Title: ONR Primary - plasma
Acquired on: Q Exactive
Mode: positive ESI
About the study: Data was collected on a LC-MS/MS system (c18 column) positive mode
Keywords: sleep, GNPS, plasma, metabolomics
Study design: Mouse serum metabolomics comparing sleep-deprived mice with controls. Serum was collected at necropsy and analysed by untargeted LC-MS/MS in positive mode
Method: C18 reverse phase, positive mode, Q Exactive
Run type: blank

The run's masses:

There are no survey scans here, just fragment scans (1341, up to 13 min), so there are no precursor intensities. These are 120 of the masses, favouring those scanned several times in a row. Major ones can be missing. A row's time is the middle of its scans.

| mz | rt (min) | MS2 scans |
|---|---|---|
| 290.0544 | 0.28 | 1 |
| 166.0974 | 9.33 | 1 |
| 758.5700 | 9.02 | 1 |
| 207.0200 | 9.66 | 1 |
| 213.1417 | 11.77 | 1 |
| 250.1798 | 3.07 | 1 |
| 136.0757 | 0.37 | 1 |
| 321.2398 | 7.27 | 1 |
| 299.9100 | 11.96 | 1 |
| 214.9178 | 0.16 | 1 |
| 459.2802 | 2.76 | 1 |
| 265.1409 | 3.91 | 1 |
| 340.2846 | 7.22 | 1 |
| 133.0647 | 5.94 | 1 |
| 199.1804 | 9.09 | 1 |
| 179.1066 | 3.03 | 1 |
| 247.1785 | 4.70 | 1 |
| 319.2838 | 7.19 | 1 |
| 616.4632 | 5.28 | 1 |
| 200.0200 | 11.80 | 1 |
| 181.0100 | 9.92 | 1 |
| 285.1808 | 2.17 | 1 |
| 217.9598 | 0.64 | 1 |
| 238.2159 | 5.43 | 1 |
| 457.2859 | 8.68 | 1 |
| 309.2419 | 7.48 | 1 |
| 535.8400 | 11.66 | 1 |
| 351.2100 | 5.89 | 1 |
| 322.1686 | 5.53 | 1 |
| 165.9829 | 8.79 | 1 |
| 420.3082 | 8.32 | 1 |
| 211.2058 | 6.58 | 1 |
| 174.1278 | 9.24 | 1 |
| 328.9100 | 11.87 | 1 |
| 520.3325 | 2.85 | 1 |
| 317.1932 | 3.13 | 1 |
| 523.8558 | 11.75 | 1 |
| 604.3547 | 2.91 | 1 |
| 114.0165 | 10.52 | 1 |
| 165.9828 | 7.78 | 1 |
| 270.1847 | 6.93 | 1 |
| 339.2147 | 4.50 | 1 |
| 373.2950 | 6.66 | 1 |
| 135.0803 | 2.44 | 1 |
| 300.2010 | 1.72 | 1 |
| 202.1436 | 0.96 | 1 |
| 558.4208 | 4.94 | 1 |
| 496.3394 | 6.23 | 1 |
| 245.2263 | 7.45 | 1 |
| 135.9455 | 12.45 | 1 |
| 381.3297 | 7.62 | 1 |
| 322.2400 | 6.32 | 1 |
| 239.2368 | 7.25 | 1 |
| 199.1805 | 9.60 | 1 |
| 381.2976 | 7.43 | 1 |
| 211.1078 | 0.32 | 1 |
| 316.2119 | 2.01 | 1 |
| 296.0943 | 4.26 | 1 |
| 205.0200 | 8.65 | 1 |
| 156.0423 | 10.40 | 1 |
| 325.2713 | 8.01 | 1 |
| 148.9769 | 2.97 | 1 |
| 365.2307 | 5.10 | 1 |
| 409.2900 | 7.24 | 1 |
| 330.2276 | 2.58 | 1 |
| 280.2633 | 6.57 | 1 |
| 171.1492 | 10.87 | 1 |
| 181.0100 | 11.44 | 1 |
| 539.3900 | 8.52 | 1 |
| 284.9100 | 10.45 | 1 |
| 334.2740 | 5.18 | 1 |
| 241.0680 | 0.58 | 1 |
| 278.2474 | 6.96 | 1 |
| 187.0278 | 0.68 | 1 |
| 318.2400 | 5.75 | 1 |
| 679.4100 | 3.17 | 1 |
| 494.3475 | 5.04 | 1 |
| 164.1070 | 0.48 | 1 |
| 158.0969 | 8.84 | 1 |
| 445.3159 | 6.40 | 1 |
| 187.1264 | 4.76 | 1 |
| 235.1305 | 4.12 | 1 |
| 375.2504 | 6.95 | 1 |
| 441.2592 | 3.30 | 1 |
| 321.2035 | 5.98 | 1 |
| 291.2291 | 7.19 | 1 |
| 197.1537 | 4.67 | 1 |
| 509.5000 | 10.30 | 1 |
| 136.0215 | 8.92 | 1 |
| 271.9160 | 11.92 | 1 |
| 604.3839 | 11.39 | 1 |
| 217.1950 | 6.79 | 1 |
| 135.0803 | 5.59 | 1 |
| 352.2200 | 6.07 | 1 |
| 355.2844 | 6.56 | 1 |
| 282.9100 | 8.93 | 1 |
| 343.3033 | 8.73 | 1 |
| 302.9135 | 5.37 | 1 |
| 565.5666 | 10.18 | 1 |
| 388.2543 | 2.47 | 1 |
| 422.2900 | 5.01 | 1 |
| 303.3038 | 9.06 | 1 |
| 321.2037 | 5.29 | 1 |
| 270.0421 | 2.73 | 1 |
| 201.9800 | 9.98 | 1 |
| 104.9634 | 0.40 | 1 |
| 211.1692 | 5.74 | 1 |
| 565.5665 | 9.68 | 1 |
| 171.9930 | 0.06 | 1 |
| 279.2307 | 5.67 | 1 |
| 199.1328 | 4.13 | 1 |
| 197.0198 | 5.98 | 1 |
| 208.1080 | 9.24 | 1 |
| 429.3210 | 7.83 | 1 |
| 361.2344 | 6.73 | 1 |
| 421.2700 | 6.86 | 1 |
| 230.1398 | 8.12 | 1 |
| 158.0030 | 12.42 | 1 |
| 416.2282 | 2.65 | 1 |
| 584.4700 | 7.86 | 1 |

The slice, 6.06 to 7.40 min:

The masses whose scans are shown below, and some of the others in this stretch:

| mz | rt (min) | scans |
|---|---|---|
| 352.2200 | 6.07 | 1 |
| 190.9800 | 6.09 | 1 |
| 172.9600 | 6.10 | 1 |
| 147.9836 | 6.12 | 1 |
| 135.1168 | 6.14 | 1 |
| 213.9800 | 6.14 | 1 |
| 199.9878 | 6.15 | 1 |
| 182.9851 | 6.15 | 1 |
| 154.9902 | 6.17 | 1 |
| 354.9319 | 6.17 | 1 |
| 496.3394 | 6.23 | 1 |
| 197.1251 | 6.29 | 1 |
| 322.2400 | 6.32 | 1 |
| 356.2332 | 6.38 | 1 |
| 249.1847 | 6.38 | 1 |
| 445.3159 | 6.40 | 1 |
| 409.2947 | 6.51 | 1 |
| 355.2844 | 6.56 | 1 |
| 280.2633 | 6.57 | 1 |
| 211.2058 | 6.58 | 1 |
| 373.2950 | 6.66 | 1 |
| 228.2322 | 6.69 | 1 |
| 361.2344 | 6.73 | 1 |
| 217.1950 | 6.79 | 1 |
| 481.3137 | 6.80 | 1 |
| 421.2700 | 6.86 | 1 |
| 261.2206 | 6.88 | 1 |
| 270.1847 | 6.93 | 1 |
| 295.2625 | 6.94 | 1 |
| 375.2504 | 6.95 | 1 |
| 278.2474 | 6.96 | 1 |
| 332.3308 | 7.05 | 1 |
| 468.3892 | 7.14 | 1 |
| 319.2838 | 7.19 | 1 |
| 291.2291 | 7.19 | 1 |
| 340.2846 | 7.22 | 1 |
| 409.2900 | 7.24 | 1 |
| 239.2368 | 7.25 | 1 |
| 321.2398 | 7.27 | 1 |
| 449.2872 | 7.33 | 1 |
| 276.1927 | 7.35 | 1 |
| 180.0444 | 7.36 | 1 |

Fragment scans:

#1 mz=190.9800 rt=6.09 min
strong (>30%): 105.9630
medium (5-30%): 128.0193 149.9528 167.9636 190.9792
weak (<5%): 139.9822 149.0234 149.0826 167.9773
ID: Reads as inorganic or metal-containing ion.

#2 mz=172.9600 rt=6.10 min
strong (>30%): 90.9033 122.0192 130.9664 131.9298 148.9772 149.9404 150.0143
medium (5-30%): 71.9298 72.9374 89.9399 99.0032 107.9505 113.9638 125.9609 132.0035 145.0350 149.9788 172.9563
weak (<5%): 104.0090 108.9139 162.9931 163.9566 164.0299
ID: Reads as inorganic or metal-containing ion.

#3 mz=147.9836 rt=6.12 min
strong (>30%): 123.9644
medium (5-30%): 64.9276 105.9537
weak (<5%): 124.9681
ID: Reads as inorganic or metal-containing ion.

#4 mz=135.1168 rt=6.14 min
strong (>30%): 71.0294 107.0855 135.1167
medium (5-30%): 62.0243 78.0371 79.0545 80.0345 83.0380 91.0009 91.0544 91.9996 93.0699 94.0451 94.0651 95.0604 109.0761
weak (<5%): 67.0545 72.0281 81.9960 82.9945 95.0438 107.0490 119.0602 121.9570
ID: The ion is C10H15+. Much of the strong signal is not assigned to this ion.

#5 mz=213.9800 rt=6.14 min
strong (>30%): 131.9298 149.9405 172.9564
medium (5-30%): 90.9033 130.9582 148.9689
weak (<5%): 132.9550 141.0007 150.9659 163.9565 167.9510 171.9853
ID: Reads as inorganic or metal-containing ion.

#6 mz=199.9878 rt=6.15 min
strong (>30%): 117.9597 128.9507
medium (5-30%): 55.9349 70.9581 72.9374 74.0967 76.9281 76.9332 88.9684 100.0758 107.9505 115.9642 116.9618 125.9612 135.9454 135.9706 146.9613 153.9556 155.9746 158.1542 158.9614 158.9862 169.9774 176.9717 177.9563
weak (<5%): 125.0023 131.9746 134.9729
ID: Reads as inorganic or metal-containing ion.

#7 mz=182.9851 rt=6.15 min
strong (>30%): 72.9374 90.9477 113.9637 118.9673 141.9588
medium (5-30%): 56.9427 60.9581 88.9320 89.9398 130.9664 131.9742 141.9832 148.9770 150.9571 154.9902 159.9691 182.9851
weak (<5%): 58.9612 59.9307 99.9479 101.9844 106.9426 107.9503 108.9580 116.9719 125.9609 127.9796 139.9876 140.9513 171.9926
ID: Reads as inorganic or metal-containing ion.

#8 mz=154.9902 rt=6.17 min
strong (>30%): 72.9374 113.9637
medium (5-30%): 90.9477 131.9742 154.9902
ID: Reads as inorganic or metal-containing ion.

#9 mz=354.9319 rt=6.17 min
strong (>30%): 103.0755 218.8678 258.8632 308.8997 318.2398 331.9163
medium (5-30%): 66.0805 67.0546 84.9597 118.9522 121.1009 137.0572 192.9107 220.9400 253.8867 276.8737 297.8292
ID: Reads as inorganic or metal-containing ion.

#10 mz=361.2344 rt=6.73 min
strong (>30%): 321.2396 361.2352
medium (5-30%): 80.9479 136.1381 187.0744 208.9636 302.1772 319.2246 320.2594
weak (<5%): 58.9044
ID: Tentative composition C20H34NaO4+.
Candidates for C20H34O4 [M+Na]+, with the chance of each: Nuapapuin b, C=C1CCCC(C)(C)C1CCC1(C)CCC(C(C)C(=O)OC)OO1 16% | something else 84%
Assigned peaks: 319.2246: C18H32NaO3+ (C2H2O lost) | 361.2352: precursor

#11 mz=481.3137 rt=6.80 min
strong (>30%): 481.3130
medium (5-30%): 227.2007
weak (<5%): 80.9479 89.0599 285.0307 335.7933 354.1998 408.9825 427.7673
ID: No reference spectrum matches. Formula candidates: C25H46NaO7+ 0.14. By mass alone: 89.0599 C4H9O2+.

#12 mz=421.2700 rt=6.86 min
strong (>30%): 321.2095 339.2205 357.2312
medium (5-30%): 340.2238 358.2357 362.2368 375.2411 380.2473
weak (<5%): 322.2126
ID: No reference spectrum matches. Formula candidates: C23H37N2O5+ 0.18.

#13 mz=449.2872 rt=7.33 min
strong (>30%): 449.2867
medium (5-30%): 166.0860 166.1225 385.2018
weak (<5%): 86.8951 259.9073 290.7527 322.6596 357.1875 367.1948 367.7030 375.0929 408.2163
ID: The ion is C24H42NaO6+. Another ion of the same compound would help confirm this.

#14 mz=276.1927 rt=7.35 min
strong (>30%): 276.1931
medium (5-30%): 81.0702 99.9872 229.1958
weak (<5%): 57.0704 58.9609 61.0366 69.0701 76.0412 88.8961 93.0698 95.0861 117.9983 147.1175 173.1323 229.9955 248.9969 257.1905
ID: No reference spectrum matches. Formula: undetermined. By mass alone: 95.0861 C7H11+, 93.0698 C7H9+, 81.0702 C6H9+, 69.0701 C5H9+, 57.0704 C4H9+.

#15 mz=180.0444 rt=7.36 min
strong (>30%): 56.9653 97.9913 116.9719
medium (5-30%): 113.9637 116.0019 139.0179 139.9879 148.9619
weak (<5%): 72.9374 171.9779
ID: Likely calcium adduct ion: CaC6H10N3O+. This scan alone may not settle the call.

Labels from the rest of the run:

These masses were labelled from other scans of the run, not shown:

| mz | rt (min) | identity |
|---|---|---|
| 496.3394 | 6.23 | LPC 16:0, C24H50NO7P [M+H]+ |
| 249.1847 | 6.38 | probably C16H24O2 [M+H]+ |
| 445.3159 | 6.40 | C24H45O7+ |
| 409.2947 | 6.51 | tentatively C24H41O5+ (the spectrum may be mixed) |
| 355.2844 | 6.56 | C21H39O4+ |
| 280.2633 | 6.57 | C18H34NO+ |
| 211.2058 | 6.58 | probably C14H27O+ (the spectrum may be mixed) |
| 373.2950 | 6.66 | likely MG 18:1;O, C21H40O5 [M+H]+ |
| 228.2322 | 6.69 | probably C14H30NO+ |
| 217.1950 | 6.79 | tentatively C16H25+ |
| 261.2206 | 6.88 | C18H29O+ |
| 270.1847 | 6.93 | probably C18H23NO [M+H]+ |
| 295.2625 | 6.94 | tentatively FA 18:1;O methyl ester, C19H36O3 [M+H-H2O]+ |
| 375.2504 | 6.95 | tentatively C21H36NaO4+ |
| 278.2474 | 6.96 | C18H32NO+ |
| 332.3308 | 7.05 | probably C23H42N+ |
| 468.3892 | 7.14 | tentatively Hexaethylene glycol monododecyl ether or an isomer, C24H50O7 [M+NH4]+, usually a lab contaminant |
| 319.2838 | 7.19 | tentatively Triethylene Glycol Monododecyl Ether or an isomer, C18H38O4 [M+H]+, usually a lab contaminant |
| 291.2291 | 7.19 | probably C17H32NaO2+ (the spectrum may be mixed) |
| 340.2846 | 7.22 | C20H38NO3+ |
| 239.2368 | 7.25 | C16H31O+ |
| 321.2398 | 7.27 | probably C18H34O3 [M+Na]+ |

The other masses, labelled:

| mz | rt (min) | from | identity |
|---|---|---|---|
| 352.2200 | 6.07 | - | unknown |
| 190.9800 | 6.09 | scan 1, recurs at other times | probably an inorganic or metal-containing ion (perhaps background, or a peak's tail) |
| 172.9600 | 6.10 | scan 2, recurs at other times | probably an inorganic or metal-containing ion (perhaps background, or a peak's tail) |
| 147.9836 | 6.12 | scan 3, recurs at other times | probably an inorganic or metal-containing ion (perhaps background, or a peak's tail) |
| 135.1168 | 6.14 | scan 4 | probably C10H15+ (the spectrum may be mixed) |
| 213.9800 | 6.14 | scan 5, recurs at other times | probably an inorganic or metal-containing ion (perhaps background, or a peak's tail) |
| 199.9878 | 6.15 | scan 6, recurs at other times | probably an inorganic or metal-containing ion (perhaps background, or a peak's tail) |
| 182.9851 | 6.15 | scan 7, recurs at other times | probably an inorganic or metal-containing ion (perhaps background, or a peak's tail) |
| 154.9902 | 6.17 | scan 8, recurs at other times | probably an inorganic or metal-containing ion (perhaps background, or a peak's tail) |
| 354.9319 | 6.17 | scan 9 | probably an inorganic or metal-containing ion |
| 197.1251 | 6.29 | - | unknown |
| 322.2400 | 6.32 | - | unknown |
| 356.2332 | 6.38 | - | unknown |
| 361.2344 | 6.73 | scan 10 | tentatively C20H34NaO4+ |
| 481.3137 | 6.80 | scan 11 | unknown |
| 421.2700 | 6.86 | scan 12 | unknown |
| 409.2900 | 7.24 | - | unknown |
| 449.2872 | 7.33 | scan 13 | probably C24H42NaO6+ |
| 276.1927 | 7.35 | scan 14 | unknown |
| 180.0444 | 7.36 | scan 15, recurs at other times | probably a calcium adduct ion (perhaps background, or a peak's tail) |